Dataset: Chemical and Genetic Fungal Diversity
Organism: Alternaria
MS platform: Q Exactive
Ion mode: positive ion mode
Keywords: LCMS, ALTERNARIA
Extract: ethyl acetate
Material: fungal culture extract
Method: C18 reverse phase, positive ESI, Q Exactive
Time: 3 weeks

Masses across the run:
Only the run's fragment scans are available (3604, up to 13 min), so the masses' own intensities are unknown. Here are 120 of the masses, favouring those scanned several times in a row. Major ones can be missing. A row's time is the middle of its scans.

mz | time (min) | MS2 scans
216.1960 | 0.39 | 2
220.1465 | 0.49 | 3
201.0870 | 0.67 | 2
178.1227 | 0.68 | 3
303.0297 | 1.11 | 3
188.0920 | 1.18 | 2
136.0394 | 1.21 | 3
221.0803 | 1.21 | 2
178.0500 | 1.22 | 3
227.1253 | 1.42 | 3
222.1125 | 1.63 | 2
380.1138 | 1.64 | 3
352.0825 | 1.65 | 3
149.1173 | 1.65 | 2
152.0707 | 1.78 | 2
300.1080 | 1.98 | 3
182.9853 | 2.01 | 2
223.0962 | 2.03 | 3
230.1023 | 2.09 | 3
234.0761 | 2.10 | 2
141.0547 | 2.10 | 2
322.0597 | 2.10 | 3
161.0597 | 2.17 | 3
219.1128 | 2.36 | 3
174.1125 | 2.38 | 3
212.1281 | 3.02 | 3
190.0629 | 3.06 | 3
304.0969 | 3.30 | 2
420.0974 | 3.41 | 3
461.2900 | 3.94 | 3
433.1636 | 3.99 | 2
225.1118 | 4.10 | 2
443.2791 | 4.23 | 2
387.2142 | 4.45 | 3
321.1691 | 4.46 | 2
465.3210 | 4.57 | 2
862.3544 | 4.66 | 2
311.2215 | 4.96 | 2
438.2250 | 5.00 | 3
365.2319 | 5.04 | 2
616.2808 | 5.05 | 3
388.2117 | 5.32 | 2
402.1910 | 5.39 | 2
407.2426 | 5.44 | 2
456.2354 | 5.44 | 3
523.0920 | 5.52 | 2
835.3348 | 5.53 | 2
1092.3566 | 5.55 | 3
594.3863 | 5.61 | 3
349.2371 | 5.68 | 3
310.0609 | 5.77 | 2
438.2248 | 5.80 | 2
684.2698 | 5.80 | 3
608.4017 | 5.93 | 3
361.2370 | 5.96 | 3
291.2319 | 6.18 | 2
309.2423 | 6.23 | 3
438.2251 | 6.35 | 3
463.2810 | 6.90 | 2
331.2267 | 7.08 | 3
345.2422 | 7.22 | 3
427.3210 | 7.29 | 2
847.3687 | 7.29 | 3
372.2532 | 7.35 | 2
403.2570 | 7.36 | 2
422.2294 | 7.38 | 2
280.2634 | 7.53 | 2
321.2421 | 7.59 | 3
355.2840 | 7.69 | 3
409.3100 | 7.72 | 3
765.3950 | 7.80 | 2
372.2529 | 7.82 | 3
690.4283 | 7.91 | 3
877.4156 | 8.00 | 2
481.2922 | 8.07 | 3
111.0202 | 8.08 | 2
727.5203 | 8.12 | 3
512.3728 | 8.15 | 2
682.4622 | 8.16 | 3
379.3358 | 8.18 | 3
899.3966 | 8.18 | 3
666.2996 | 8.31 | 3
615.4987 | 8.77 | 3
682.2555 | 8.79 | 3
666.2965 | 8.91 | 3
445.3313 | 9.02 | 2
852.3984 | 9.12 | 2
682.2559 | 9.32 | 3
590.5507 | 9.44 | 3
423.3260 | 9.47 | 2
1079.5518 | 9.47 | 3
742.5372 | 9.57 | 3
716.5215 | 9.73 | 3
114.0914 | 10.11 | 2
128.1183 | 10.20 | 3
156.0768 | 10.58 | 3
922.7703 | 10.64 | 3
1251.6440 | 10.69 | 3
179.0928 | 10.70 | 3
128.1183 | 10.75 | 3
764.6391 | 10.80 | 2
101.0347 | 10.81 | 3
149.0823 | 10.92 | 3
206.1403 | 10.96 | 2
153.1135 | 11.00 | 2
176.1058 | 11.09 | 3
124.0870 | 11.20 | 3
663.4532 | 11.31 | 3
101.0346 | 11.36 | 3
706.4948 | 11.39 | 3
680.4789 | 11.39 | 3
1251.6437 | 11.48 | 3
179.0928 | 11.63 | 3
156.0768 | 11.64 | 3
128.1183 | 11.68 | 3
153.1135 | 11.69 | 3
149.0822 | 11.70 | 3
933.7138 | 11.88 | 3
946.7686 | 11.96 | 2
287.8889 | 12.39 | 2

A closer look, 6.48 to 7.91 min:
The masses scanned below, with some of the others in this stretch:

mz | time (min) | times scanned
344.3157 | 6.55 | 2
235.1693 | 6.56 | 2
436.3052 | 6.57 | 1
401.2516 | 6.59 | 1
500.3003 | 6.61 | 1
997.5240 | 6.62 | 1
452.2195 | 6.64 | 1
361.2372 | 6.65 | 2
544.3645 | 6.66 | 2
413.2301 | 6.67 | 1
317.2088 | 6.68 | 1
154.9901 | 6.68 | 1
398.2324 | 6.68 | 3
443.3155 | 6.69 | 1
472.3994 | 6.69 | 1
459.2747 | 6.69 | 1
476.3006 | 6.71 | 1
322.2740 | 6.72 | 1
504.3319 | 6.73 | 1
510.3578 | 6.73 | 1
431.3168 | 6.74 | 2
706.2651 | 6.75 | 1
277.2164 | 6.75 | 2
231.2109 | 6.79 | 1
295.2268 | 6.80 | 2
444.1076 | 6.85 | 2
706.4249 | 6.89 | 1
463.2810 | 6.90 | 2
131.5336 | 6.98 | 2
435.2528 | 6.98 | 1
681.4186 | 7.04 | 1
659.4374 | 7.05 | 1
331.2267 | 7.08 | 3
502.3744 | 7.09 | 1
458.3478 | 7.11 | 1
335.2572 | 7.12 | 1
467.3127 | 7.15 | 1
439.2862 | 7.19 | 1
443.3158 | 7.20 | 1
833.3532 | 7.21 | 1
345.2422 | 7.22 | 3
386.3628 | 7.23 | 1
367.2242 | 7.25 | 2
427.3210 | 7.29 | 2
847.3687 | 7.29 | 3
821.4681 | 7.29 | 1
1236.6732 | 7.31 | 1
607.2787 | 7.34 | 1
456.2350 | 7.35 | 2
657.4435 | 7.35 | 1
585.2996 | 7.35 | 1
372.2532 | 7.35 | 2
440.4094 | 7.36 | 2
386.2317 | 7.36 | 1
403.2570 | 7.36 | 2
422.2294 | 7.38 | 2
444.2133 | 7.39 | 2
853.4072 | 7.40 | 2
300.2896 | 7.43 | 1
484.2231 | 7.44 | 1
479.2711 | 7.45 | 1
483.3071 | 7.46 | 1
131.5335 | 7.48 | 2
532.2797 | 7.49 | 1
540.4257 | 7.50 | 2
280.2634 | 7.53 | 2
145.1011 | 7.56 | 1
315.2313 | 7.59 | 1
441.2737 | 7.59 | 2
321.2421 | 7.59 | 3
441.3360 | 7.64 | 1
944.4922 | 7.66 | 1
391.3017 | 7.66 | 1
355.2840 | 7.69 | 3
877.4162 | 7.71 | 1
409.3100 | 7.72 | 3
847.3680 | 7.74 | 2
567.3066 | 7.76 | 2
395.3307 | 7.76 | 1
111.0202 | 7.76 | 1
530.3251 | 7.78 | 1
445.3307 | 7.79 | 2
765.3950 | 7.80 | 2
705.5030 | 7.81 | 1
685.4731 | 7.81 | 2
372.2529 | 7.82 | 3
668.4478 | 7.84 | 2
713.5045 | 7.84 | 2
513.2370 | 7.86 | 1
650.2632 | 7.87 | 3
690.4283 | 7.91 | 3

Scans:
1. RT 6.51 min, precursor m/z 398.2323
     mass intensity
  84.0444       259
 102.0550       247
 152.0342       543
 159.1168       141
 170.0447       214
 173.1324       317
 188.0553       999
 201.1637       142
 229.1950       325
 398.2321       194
Ion C24H32NO4+, likely [M+H]+ of C24H31NO4; structure open. (p = 0.94). Likely class: Pyrrolines.
Peak formulas, by exact mass: m/z 84.0444 C4H6NO+; m/z 102.0550 C4H8NO2+; m/z 152.0342 C7H6NO3+; m/z 159.1168 C12H15+; m/z 170.0447 C7H8NO4+; m/z 173.1324 C13H17+; m/z 201.1637 C15H21+; m/z 229.1950 C17H25+; m/z 398.2321 C24H32NO4+ (precursor)
Possible structures for C24H31NO4 [M+H]+ (probability): Altercrasin E, CC=CC1C=C2C=CC3CC(C)CCC3C2(C)C(=O)C12C(=O)NC(C(C)O)C2=O: 15%; CC=CC=CC1C=CC2CC(C)C=CC2C1(C)C(O)=C1C(=O)NC(C(C)O)C1=O (in silico): 10%; none of these: 75%

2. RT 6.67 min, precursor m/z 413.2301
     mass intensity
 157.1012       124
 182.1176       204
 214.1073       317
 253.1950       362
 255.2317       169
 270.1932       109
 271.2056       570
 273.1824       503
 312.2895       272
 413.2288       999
Ion C23H34NaO5+, likely [M+Na]+ of C23H34O5; structure open. (p = 0.76).
Peak formulas, by exact mass: m/z 157.1012 C12H13+; m/z 253.1950 C19H25+; m/z 255.2317 C16H31O2+; m/z 271.2056 C19H27O+; m/z 273.1824 C16H26NaO2+; m/z 413.2288 C23H34NaO5+ (precursor)

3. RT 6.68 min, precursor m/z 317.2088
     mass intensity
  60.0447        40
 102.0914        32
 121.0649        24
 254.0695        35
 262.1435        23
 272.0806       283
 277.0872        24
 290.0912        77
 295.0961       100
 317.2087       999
Tentative composition C18H30NaO3+. A better scan would help confirm this.

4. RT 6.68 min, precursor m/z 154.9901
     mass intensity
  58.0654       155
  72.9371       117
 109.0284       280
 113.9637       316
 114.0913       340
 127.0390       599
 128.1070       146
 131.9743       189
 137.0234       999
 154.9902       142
Reads as iron adduct ion (FeC4H7N2O+). A better scan would help confirm this. (p = 0.91)

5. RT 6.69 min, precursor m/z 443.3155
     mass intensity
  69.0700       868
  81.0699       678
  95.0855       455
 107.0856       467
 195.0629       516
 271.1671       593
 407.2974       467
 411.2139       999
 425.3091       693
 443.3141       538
Tentative composition C28H43O4+. (p = 0.61).
Peak formulas, by exact mass: m/z 69.0700 C5H9+; m/z 81.0699 C6H9+; m/z 95.0855 C7H11+; m/z 107.0856 C8H11+; m/z 443.3141 C28H43O4+ (precursor)

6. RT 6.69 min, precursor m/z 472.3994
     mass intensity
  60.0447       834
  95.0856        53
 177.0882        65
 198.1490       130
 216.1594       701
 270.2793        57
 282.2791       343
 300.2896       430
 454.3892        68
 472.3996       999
A weak lead: Cer 27:1;O4, C27H53NO5, [M+H]+. (p = 0.68).
Peak formulas, by exact mass: m/z 60.0447 C2H6NO+; m/z 95.0856 C7H11+; m/z 198.1490 C11H20NO2+; m/z 216.1594 C11H22NO3+; m/z 270.2793 C17H36NO+; m/z 282.2791 C18H36NO+; m/z 300.2896 C18H38NO2+; m/z 454.3892 C27H52NO4+ loss of H2O; m/z 472.3996 C27H54NO5+ (precursor)

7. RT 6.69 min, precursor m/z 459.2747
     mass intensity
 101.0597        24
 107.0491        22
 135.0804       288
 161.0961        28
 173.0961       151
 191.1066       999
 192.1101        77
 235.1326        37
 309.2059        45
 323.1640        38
Likely CCCCOCCOCC(O)COc1ccc(C(C)(C)c2ccc(OCC3CO3)cc2)cc1 (C27H38O6, [M+H]+). (p = 0.71).
Peak formulas, by exact mass: m/z 135.0804 C9H11O+; m/z 173.0961 C12H13O+; m/z 191.1066 C12H15O2+; m/z 309.2059 C18H29O4+
Possible structures for C27H38O6 [M+H]+ (probability): CCCCOCCOCC(O)COc1ccc(C(C)(C)c2ccc(OCC3CO3)cc2)cc1: 71%; none of these: 29%

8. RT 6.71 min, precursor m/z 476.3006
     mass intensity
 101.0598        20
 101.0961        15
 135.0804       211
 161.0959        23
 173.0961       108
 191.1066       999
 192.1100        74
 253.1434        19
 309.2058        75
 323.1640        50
Elutes with scan 7, and together they fit one molecule, C27H38O6, as [M+H]+ there and [M+NH4]+ here. Likely CCCCOCCOCC(O)COc1ccc(C(C)(C)c2ccc(OCC3CO3)cc2)cc1 (C27H38O6, [M+NH4]+). (p = 0.78).
Peak formulas, by exact mass: m/z 135.0804 C9H11O+; m/z 173.0961 C12H13O+; m/z 191.1066 C12H15O2+; m/z 309.2058 C18H29O4+
Possible structures for C27H38O6 [M+NH4]+ (probability): CCCCOCCOCC(O)COc1ccc(C(C)(C)c2ccc(OCC3CO3)cc2)cc1: 78%; none of these: 22%

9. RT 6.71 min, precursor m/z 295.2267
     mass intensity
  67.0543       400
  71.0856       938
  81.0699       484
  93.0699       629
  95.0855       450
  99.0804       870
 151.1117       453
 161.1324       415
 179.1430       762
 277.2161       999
A weak lead: FA 18:3;O, C18H30O3, [M+H]+. (p = 0.54).
Peak formulas, by exact mass: m/z 67.0543 C5H7+; m/z 71.0856 C5H11+; m/z 81.0699 C6H9+; m/z 93.0699 C7H9+; m/z 95.0855 C7H11+; m/z 99.0804 C6H11O+; m/z 151.1117 C10H15O+; m/z 161.1324 C12H17+; m/z 179.1430 C12H19O+; m/z 277.2161 C18H29O2+ loss of H2O

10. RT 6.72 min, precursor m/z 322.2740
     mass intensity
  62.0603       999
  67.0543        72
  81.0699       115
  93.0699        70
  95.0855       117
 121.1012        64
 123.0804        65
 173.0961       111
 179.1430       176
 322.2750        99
A weak lead: NAE 18:3, C20H35NO2, [M+H]+. (p = 0.95).
Peak formulas, by exact mass: m/z 62.0603 C2H8NO+; m/z 67.0543 C5H7+; m/z 81.0699 C6H9+; m/z 93.0699 C7H9+; m/z 95.0855 C7H11+; m/z 121.1012 C9H13+; m/z 123.0804 C8H11O+; m/z 173.0961 C12H13O+; m/z 179.1430 C12H19O+; m/z 322.2750 C20H36NO2+ (precursor)

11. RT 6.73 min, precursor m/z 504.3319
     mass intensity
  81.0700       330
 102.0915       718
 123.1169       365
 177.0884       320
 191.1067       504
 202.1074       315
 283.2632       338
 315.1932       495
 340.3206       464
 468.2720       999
Tentative composition C29H46NO6+. A better scan would help confirm this. (p = 0.81).
Peak formulas, by exact mass: m/z 81.0700 C6H9+; m/z 102.0915 C5H12NO+; m/z 123.1169 C9H15+; m/z 191.1067 C12H15O2+; m/z 202.1074 C9H16NO4+; m/z 283.2632 C18H35O2+; m/z 340.3206 C21H42NO2+

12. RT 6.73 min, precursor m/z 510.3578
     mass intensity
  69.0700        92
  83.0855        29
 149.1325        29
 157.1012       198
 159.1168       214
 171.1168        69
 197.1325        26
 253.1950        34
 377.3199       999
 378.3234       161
Tentative composition C32H48NO4+. (p = 0.88).
Peak formulas, by exact mass: m/z 69.0700 C5H9+; m/z 157.1012 C12H13+; m/z 159.1168 C12H15+; m/z 171.1168 C13H15+; m/z 377.3199 C28H41+

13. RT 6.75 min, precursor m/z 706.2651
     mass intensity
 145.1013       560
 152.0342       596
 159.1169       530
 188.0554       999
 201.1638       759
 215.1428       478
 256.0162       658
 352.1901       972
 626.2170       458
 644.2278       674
Formula candidates: C41H40NO10+ 0.51. Top candidate: [M+H]+ of C41H39NO10. If C41H40NO10+: fragments: 644.2278 C39H34NO8+, 626.2170 C39H32NO7+, 352.1901 C22H26NO3+, 215.1428 C15H19O+, 201.1638 C15H21+, 188.0554 C7H10NO5+, 159.1169 C12H15+, 152.0342 C7H6NO3+, 145.1013 C11H13+.

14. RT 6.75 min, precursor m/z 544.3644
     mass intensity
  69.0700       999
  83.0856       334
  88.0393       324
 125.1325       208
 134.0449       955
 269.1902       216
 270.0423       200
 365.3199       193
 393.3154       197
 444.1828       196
Formula candidates: C32H50NO6+ 0.18. Small ions: 125.1325 C9H17+, 88.0393 C3H6NO2+, 83.0856 C6H11+, 69.0700 C5H9+.

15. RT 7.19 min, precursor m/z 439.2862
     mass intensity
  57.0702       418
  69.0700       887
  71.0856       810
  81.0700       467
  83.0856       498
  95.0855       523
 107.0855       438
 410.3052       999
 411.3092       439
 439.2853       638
Ion formula C28H39O4+; adduct and structure open. (p = 0.99).
Peak formulas, by exact mass: m/z 57.0702 C4H9+; m/z 69.0700 C5H9+; m/z 71.0856 C5H11+; m/z 81.0700 C6H9+; m/z 83.0856 C6H11+; m/z 95.0855 C7H11+; m/z 107.0855 C8H11+; m/z 439.2853 C28H39O4+ (precursor)

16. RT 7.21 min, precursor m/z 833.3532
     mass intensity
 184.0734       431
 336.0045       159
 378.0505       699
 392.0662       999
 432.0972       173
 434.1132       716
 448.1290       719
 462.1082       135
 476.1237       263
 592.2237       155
Unknown.

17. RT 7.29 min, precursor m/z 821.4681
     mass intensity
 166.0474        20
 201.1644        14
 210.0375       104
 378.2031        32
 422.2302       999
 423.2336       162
Tentative composition C48H66N2NaO8+. Another ion of the same compound would help confirm this. (p = 0.62).
Peak formulas, by exact mass: m/z 210.0375 C7H9NNaO5+; m/z 422.2302 C24H33NNaO4+

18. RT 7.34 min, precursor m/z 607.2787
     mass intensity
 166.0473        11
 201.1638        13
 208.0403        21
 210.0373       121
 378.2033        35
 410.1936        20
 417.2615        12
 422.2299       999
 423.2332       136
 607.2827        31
Formula candidates: C35H38F3N2O4+ 0.42.

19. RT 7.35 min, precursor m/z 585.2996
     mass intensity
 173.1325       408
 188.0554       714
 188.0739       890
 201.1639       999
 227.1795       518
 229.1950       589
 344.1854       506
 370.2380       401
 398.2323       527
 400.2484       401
Formula candidates: C32H45N2O6S+ 0.34. Small ions: 173.1325 C13H17+.

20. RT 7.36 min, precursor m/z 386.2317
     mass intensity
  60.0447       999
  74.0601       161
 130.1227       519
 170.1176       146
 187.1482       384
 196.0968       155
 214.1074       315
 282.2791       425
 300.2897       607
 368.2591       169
Ion C23H32NO4+, likely [M+H]+ of C23H31NO4; structure open. (p = 0.74).
Peak formulas, by exact mass: m/z 60.0447 C2H6NO+; m/z 74.0601 C3H8NO+; m/z 130.1227 C7H16NO+; m/z 170.1176 C9H16NO2+; m/z 187.1482 C14H19+; m/z 196.0968 C10H14NO3+; m/z 214.1074 C10H16NO4+

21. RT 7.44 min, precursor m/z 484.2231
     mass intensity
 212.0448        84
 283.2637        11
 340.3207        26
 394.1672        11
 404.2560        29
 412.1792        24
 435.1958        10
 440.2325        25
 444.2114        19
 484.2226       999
Precursor loses CO2 to 440.2325.

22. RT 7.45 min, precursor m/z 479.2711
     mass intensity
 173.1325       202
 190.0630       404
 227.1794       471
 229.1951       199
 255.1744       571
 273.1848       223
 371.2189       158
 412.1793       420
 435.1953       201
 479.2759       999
Small ions: 173.1325 C13H17+.

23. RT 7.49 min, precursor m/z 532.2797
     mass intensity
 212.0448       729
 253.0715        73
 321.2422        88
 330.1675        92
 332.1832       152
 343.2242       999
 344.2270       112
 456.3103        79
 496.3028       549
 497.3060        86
Tentative composition C28H44ClNNaO5+. (p = 0.65).
Peak formulas, by exact mass: m/z 212.0448 C8H12ClNNaO2+; m/z 321.2422 C20H33O3+; m/z 330.1675 C17H25NNaO4+; m/z 332.1832 C17H27NNaO4+; m/z 343.2242 C20H32NaO3+; m/z 496.3028 C28H43NNaO5+ loss of HCl

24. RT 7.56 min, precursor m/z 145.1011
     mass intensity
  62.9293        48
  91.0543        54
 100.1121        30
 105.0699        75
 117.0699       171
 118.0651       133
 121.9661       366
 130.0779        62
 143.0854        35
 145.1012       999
Ion formula C11H13+; adduct and structure open. Possibly formed in the source.

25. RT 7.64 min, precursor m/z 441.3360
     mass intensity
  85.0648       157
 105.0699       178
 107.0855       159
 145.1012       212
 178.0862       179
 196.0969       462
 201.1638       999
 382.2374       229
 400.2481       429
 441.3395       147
Ion formula C29H45O3+; adduct and structure open. A better scan would help confirm this. (p = 0.91).
Peak formulas, by exact mass: m/z 85.0648 C5H9O+; m/z 105.0699 C8H9+; m/z 107.0855 C8H11+; m/z 145.1012 C11H13+; m/z 201.1638 C15H21+; m/z 441.3395 C29H45O3+ (precursor)

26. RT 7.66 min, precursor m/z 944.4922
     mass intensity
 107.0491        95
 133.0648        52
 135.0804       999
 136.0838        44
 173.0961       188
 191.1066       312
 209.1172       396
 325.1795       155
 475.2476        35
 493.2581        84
Ion C57H70NO11+, likely [M+NH4]+ of C57H66O11; structure open. (p = 0.85).
Peak formulas, by exact mass: m/z 107.0491 C7H7O+; m/z 133.0648 C9H9O+; m/z 135.0804 C9H11O+; m/z 173.0961 C12H13O+; m/z 191.1066 C12H15O2+; m/z 209.1172 C12H17O3+; m/z 325.1795 C21H25O3+; m/z 493.2581 C30H37O6+
Possible structures for C57H66O11 [M+NH4]+ (probability): CC(C)(c1ccc(OCC(O)CO)cc1)c1ccc(OCC(O)COc2ccc(C(C)(C)c3ccc(OCC(O)COc4ccc(C(C)(C)c5ccc(OCC6CO6)cc5)cc4)cc3)cc2)cc1 (in silico): 16%; none of these: 84%

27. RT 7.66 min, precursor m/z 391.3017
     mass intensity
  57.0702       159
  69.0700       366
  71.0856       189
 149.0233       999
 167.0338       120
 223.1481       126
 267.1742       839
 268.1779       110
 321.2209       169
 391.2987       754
Small ions: 71.0856 C5H11+, 69.0700 C5H9+, 57.0702 C4H9+.

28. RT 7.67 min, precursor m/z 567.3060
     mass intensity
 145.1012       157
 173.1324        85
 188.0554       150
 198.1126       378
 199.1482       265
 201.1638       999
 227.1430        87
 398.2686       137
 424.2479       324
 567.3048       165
Tentative composition C32H43N2O7+. (p = 0.58).
Peak formulas, by exact mass: m/z 145.1012 C11H13+; m/z 173.1324 C13H17+; m/z 188.0554 C7H10NO5+; m/z 198.1126 C10H16NO3+; m/z 199.1482 C15H19+; m/z 201.1638 C15H21+; m/z 227.1430 C16H19O+; m/z 398.2686 C25H36NO3+; m/z 424.2479 C26H34NO4+; m/z 567.3048 C32H43N2O7+ (precursor)

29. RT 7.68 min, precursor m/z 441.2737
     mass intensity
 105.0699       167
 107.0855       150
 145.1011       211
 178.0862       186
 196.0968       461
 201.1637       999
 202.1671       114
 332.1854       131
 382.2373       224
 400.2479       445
Tentative composition C26H37N2O4+. Another ion of the same compound would help confirm this. (p = 0.81).
Peak formulas, by exact mass: m/z 105.0699 C8H9+; m/z 107.0855 C8H11+; m/z 145.1011 C11H13+; m/z 178.0862 C10H12NO2+; m/z 196.0968 C10H14NO3+; m/z 201.1637 C15H21+; m/z 332.1854 C19H26NO4+; m/z 382.2373 C24H32NO3+ loss of C2H5NO; m/z 400.2479 C24H34NO4+ loss of C2H3N

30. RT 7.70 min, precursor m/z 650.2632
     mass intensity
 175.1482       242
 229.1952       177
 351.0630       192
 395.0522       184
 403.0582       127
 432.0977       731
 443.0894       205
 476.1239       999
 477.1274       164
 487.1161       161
No confident match or formula.

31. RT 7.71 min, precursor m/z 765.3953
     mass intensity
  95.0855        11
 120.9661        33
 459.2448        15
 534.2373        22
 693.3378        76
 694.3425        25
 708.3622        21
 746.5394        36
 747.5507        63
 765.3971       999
Small ions: 95.0855 C7H11+.

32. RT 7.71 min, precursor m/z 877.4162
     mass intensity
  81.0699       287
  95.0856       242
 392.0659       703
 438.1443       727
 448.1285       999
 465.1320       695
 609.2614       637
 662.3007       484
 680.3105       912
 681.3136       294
Small ions: 95.0856 C7H11+, 81.0699 C6H9+.

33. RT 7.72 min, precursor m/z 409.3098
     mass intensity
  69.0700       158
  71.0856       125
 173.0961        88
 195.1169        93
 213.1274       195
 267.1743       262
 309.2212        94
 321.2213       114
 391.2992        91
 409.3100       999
Tentative composition C28H41O2+. A better scan would help confirm this. (p = 0.78).
Peak formulas, by exact mass: m/z 69.0700 C5H9+; m/z 71.0856 C5H11+; m/z 173.0961 C12H13O+; m/z 195.1169 C15H15+; m/z 213.1274 C15H17O+; m/z 267.1743 C19H23O+; m/z 309.2212 C22H29O+; m/z 321.2213 C23H29O+ loss of C5H12O; m/z 391.2992 C28H39O+ loss of H2O; m/z 409.3100 C28H41O2+ (precursor)

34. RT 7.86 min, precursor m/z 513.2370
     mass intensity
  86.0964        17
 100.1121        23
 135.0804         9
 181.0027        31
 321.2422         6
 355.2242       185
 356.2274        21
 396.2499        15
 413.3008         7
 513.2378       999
Small ions: 100.1121 C6H14N+, 86.0964 C5H12N+.

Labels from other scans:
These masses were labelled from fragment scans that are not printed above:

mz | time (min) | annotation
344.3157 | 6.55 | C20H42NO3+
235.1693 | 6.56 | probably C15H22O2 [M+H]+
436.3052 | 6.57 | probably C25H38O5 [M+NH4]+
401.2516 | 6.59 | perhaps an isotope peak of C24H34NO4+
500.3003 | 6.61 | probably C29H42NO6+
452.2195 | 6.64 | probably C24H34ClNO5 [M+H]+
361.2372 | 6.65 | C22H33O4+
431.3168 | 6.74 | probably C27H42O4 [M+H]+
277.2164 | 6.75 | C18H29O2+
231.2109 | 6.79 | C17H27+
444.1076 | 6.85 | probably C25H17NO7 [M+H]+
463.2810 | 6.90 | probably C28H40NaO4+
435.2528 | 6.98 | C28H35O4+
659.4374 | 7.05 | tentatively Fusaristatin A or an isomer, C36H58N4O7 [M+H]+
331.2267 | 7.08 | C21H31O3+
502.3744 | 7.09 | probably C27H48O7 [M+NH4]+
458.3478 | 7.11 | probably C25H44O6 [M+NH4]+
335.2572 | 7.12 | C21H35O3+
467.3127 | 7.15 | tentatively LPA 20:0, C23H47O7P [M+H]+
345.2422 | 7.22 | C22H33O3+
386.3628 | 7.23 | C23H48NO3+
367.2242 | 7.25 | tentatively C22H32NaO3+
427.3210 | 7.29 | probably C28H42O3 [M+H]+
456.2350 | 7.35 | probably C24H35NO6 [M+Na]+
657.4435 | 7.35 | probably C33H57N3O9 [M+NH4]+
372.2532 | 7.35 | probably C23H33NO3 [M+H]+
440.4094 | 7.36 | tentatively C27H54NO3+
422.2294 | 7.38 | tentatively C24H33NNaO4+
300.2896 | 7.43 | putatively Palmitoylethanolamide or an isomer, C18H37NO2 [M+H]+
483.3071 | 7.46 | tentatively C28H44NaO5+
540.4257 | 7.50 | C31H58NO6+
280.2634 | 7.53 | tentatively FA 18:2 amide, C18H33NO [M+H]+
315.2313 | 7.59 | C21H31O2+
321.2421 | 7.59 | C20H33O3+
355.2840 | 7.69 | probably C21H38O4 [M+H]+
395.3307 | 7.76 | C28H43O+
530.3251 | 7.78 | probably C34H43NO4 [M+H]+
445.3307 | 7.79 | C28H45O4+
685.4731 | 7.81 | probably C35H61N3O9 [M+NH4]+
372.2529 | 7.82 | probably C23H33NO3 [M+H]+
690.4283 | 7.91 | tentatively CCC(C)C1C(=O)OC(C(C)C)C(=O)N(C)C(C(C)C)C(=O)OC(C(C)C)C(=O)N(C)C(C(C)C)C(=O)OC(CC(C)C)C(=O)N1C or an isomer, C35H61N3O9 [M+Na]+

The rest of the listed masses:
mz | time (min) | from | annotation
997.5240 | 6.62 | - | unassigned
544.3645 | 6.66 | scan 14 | unassigned
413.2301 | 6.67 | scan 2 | probably C23H34O5 [M+Na]+
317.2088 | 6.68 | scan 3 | tentatively C18H30NaO3+
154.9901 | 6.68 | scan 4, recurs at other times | probably an iron adduct ion (perhaps background, or a peak's tail)
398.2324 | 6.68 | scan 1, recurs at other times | probably C24H31NO4 [M+H]+ (perhaps background, or a peak's tail)
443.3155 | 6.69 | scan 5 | tentatively C28H43O4+
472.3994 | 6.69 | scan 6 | tentatively Cer 27:1;O4, C27H53NO5 [M+H]+
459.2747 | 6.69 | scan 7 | likely CCCCOCCOCC(O)COc1ccc(C(C)(C)c2ccc(OCC3CO3)cc2)cc1, C27H38O6 [M+H]+, usually a lab contaminant
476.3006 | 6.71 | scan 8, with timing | probably [M+NH4]+ of the molecule that gives 459.2747 (C27H38O6), usually a lab contaminant
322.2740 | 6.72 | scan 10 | tentatively NAE 18:3, C20H35NO2 [M+H]+
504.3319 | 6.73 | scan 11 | tentatively C29H46NO6+
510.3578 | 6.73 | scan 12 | tentatively C32H48NO4+
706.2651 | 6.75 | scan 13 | unassigned
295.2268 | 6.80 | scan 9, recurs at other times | tentatively FA 18:3;O, C18H30O3 [M+H]+ (perhaps background, or a peak's tail)
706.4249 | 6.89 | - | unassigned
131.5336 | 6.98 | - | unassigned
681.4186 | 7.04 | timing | probably [M+Na]+ of the molecule that gives 659.4374 (tentatively Fusaristatin A or an isomer)
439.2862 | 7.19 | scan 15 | C28H39O4+
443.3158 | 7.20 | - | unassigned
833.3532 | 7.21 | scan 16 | unassigned
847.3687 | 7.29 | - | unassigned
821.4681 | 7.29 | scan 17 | tentatively C48H66N2NaO8+
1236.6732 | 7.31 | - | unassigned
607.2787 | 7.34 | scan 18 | unassigned
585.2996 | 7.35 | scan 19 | unassigned
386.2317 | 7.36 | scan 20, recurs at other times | probably C23H31NO4 [M+H]+ (perhaps background, or a peak's tail)
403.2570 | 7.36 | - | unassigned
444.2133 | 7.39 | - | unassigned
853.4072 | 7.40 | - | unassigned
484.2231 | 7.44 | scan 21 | unassigned
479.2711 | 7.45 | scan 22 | unassigned
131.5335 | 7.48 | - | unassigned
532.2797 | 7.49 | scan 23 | tentatively C28H44ClNNaO5+
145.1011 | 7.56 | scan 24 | probably C11H13+
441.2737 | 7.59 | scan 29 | tentatively C26H37N2O4+
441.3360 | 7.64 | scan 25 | probably C29H45O3+
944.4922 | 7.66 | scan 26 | probably C57H66O11 [M+NH4]+
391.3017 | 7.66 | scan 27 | unassigned
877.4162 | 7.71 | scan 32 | unassigned
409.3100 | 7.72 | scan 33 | tentatively C28H41O2+
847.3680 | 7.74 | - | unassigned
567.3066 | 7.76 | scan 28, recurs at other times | tentatively C32H43N2O7+ (perhaps background, or a peak's tail)
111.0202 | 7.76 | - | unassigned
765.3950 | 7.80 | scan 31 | unassigned
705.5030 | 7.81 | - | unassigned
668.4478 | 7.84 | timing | probably [M+H]+ of the molecule that gives 690.4283 (C35H61N3O9)
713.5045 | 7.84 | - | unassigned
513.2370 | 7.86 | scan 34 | unassigned
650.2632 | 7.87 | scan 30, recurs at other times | unassigned (perhaps background, or a peak's tail)

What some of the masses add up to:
- At 6.69 min, 2 masses probably come from one molecule, likely CCCCOCCOCC(O)COc1ccc(C(C)(C)c2ccc(OCC3CO3)cc2)cc1 (C27H38O6), usually a lab contaminant: 459.2747 [M+H]+ and 476.3006 [M+NH4]+.
- At 7.05 min, 2 masses probably come from one molecule, tentatively Fusaristatin A or an isomer (C36H58N4O7): 659.4374 [M+H]+ and 681.4186 [M+Na]+.
- At 7.91 min, 2 masses probably come from one molecule, tentatively CCC(C)C1C(=O)OC(C(C)C)C(=O)N(C)C(C(C)C)C(=O)OC(C(C)C)C(=O)N(C)C(C(C)C)C(=O)OC(CC(C)C)C(=O)N1C or an isomer (C35H61N3O9): 690.4283 [M+Na]+ and 668.4478 [M+H]+.